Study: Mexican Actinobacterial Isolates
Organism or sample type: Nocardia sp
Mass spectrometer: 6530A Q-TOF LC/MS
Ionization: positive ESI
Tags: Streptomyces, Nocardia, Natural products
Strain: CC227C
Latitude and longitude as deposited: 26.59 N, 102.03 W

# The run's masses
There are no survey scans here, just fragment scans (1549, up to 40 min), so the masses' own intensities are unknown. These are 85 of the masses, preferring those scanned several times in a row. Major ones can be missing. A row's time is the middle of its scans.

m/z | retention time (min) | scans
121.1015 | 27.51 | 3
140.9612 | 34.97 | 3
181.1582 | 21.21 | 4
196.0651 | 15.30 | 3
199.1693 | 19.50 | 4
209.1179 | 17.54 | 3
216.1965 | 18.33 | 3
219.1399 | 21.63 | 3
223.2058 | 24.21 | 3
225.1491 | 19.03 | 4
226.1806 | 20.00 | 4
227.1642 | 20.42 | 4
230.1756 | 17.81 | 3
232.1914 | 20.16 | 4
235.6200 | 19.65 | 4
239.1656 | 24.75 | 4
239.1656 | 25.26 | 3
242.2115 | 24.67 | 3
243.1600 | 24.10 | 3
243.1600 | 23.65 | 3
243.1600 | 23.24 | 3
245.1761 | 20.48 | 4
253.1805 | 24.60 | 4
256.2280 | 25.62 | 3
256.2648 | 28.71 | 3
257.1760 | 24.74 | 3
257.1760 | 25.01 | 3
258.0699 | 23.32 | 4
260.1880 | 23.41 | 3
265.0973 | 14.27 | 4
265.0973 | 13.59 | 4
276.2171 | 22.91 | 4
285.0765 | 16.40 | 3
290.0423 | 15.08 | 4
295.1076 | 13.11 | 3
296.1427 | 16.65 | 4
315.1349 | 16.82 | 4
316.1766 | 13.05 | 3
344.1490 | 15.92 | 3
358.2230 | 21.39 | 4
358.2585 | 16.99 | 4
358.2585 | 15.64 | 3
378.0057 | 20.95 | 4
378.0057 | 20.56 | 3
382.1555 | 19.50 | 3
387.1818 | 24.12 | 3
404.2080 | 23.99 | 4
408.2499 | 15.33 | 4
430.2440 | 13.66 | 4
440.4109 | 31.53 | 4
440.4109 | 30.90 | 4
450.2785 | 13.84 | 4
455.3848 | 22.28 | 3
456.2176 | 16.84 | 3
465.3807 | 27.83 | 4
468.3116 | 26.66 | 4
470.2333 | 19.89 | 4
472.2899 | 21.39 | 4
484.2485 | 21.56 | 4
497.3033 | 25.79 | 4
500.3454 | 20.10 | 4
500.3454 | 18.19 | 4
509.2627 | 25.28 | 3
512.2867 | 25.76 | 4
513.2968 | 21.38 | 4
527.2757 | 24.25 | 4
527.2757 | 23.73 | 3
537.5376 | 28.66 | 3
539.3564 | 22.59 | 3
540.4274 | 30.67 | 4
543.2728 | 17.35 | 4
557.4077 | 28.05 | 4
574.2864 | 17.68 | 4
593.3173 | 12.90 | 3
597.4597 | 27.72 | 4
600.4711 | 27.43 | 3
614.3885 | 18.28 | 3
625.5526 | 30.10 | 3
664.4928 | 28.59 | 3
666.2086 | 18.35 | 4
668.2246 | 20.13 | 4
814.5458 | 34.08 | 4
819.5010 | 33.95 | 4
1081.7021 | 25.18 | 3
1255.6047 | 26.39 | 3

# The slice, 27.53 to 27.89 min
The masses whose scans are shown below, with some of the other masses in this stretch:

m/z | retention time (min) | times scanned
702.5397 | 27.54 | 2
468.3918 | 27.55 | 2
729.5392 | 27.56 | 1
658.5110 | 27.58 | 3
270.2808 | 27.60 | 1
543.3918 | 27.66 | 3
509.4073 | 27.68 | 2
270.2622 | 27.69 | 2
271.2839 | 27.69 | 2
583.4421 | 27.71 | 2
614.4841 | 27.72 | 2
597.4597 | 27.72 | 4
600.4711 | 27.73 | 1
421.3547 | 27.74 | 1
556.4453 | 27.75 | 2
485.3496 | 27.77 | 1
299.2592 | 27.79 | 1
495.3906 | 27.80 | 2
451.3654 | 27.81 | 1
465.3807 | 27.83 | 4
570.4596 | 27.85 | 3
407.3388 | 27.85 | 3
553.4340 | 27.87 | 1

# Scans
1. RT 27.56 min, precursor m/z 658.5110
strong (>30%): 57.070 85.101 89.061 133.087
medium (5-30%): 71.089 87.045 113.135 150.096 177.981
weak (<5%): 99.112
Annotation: [M+NH4]+ of C33H68O11; a weak lead is C13-Alcohol-10-ethoxylate, CCCCCCCCCCCCCOCCOCCOCCOCCOCCOCCOCCOCCOCCOCCO or something close to it. Confidence 0.52. Class: Organooxygen compounds.
Peak formulas, by exact mass: 57.070 C4H9+; 85.101 C6H13+; 87.045 C4H7O2+; 89.061 C4H9O2+; 133.087 C6H13O3+
Ranked candidates for C33H68O11 [M+NH4]+: C13-Alcohol-10-ethoxylate, CCCCCCCCCCCCCOCCOCCOCCOCCOCCOCCOCCOCCOCCOCCO 0.38; CC(C)CCCCCCCCCCOCCOCCOCCOCCOCCOCCOCCOCCOCCOCCO 0.04; something else 0.58

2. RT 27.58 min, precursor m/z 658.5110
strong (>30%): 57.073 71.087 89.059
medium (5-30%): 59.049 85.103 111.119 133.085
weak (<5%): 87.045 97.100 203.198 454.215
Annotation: [M+NH4]+ of C33H68O11; a weak lead is C13-Alcohol-10-ethoxylate, CCCCCCCCCCCCCOCCOCCOCCOCCOCCOCCOCCOCCOCCOCCO or something close to it. Confidence 0.52. Class: Organooxygen compounds. This scan alone may not settle the call.
Peak formulas, by exact mass: 59.049 C3H7O+; 71.087 C5H11+; 89.059 C4H9O2+; 97.100 C7H13+; 133.085 C6H13O3+
Ranked candidates for C33H68O11 [M+NH4]+: C13-Alcohol-10-ethoxylate, CCCCCCCCCCCCCOCCOCCOCCOCCOCCOCCOCCOCCOCCOCCO 0.34; CC(C)CCCCCCCCCCOCCOCCOCCOCCOCCOCCOCCOCCOCCOCCO 0.03; something else 0.63

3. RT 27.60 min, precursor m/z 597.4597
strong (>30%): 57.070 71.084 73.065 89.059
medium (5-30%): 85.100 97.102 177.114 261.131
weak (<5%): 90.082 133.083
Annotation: Ion formula C31H65O10+; adduct and structure open. Confidence 0.99. Class: Organooxygen compounds.
Peak formulas, by exact mass: 57.070 C4H9+; 71.084 C5H11+; 73.065 C4H9O+; 85.100 C6H13+; 89.059 C4H9O2+; 97.102 C7H13+; 177.114 C8H17O4+; 261.131 C12H21O6+

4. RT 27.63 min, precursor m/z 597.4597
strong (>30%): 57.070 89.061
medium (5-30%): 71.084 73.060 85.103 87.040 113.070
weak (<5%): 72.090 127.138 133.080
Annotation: Ion formula C31H65O10+; adduct and structure open. Confidence 0.99. Class: Organooxygen compounds.
Peak formulas, by exact mass: 57.070 C4H9+; 71.084 C5H11+; 85.103 C6H13+; 89.061 C4H9O2+

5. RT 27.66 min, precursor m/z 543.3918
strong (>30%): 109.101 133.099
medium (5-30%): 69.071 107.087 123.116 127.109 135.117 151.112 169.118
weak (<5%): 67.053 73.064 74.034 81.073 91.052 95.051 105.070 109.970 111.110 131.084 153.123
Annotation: Ion formula probably C30H55O8+. Confidence 0.61.
Peak formulas, by exact mass: 67.053 C5H7+; 69.071 C5H9+; 95.051 C6H7O+; 107.087 C8H11+; 109.101 C8H13+; 123.116 C9H15+; 133.099 C10H13+; 135.117 C10H15+; 151.112 C10H15O+

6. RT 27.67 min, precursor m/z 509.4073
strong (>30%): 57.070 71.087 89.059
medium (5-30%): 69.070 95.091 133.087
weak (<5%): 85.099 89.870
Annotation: Ion formula probably C27H57O8+. This ion alone may not settle the call. Confidence 0.63.
Peak formulas, by exact mass: 57.070 C4H9+; 69.070 C5H9+

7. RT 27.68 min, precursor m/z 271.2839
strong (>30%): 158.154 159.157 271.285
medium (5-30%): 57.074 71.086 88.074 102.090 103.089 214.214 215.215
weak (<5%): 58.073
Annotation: Low-mass fragments fit 71.086 C5H11+.

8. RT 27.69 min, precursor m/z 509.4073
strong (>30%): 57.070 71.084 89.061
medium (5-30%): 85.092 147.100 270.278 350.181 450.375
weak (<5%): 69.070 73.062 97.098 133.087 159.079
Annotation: Ion formula probably C27H57O8+. This ion alone may not settle the call. Confidence 0.62.
Peak formulas, by exact mass: 57.070 C4H9+; 69.070 C5H9+; 71.084 C5H11+; 147.100 C7H15O3+

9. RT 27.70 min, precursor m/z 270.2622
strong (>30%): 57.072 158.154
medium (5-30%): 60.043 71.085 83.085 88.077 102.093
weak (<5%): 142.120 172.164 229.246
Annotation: Low-mass fragments fit 60.043 C2H6NO+, 57.072 C4H9+.

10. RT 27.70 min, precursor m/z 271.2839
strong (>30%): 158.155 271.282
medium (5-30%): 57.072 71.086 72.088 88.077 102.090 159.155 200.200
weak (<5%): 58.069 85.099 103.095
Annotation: Ion formula probably C17H36NO+. What was isolated is the M+1 isotope of that ion. Confidence 0.66.

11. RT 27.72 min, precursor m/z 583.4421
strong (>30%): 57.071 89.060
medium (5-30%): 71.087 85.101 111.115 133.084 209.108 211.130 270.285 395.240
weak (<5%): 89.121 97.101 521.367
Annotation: [M+H]+ of C30H62O10; probably Polidocanol, CCCCCCCCCCCCOCCOCCOCCOCCOCCOCCOCCOCCOCCO or a near isomer. Confidence 0.83. Class: Organooxygen compounds.
Peak formulas, by exact mass: 57.071 C4H9+; 71.087 C5H11+; 85.101 C6H13+; 89.060 C4H9O2+; 111.115 C8H15+; 133.084 C6H13O3+

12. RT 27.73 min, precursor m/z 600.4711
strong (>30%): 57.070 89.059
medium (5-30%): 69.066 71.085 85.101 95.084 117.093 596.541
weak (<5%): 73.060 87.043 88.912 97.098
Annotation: Comes out with scan 11, and together they fit one molecule, C30H62O10, as [M+H]+ there and [M+NH4]+ here. Level 3: C30H62O10 | [M+NH4]+ | Polidocanol or isomer | CCCCCCCCCCCCOCCOCCOCCOCCOCCOCCOCCOCCOCCO Chain, branch and double-bond positions are not determined. Compound class: Organic oxygen compounds / Organooxygen compounds.
Peak formulas, by exact mass: 57.070 C4H9+; 71.085 C5H11+; 85.101 C6H13+; 87.043 C4H7O2+; 89.059 C4H9O2+; 117.093 C6H13O2+

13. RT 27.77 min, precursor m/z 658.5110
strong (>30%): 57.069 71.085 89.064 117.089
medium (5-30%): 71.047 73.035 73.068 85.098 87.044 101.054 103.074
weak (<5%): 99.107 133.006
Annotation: Ion formula C33H72NO11+; adduct and structure open. Confidence 0.93. Class: Organooxygen compounds. This scan alone may not settle the call.
Peak formulas, by exact mass: 57.069 C4H9+; 71.085 C5H11+; 87.044 C4H7O2+; 103.074 C5H11O2+; 117.089 C6H13O2+

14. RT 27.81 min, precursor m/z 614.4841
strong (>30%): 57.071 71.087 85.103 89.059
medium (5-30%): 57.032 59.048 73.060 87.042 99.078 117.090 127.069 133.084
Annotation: [M+NH4]+ of C31H64O10; a weak lead is CCCCCCCCCCOCC(C)OCC(C)OCC(C)OCCOCCOCCOCCOCCOCCO or something close to it. Confidence 0.57. Class: Organooxygen compounds.
Peak formulas, by exact mass: 57.032 C3H5O+; 57.071 C4H9+; 59.048 C3H7O+; 71.087 C5H11+; 85.103 C6H13+; 87.042 C4H7O2+; 89.059 C4H9O2+; 117.090 C6H13O2+

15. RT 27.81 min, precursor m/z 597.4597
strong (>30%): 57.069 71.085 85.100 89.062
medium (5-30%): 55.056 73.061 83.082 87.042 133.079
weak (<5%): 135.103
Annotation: Appears at about the same time as scan 14, and the two masses fit one molecule, C31H64O10, as [M+NH4]+ there and [M+H]+ here. That would make the ion C31H65O10+.
Peak formulas, by exact mass: 57.069 C4H9+; 71.085 C5H11+; 85.100 C6H13+

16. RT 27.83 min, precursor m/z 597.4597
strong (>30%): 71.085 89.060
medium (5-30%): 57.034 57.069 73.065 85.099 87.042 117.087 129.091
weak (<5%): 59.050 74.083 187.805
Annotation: Elutes with scan 14, and together they fit one molecule, C31H64O10, as [M+NH4]+ there and [M+H]+ here. The ion is then C31H65O10+.
Peak formulas, by exact mass: 57.034 C3H5O+; 57.069 C4H9+; 71.085 C5H11+; 73.065 C4H9O+; 85.099 C6H13+; 87.042 C4H7O2+; 89.060 C4H9O2+; 129.091 C7H13O2+

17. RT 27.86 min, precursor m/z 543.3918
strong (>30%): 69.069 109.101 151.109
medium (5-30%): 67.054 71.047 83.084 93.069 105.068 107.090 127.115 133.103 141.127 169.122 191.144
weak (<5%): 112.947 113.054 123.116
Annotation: Low-mass fragments fit 83.084 C6H11+, 69.069 C5H9+.

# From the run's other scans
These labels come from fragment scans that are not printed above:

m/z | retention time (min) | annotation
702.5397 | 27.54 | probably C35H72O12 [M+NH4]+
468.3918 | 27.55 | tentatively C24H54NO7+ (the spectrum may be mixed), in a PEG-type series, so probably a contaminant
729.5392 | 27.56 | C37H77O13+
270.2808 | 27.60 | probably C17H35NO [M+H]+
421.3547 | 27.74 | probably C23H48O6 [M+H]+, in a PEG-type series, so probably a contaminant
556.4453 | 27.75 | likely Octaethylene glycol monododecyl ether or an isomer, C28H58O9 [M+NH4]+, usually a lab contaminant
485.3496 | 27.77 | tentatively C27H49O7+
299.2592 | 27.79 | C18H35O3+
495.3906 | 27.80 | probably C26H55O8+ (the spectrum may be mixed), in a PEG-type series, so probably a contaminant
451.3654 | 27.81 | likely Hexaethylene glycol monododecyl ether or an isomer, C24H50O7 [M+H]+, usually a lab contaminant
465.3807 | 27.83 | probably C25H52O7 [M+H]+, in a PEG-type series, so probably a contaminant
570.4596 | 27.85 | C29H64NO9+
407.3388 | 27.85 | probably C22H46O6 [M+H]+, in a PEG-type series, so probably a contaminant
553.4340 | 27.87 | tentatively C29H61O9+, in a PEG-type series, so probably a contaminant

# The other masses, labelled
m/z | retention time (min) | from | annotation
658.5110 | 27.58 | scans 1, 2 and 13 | tentatively C13-Alcohol-10-ethoxylate or an isomer, C33H68O11 [M+NH4]+, usually a lab contaminant
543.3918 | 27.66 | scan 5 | tentatively C30H55O8+
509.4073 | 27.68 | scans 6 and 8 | tentatively C27H57O8+, in a PEG-type series, so probably a contaminant
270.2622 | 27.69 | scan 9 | not assigned
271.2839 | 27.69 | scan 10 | perhaps an isotope peak of C17H36NO+
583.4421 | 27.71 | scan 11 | likely Polidocanol or an isomer, C30H62O10 [M+H]+, usually a lab contaminant
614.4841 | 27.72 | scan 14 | tentatively CCCCCCCCCCOCC(C)OCC(C)OCC(C)OCCOCCOCCOCCOCCOCCO or an isomer, C31H64O10 [M+NH4]+, usually a lab contaminant
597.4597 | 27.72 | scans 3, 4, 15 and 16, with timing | probably [M+H]+ of the molecule that gives 614.4841 (C31H64O10), usually a lab contaminant
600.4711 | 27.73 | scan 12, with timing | probably [M+NH4]+ of the molecule that gives 583.4421 (likely Polidocanol or an isomer), usually a lab contaminant

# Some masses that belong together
- At 27.71 min, 2 masses probably come from one molecule, likely Polidocanol or an isomer (C30H62O10), usually a lab contaminant: 583.4421 [M+H]+ and 600.4711 [M+NH4]+.
- At 27.72 min, 2 masses probably come from one molecule, tentatively CCCCCCCCCCOCC(C)OCC(C)OCC(C)OCCOCCOCCOCCOCCOCCO or an isomer (C31H64O10), usually a lab contaminant: 614.4841 [M+NH4]+ and 597.4597 [M+H]+.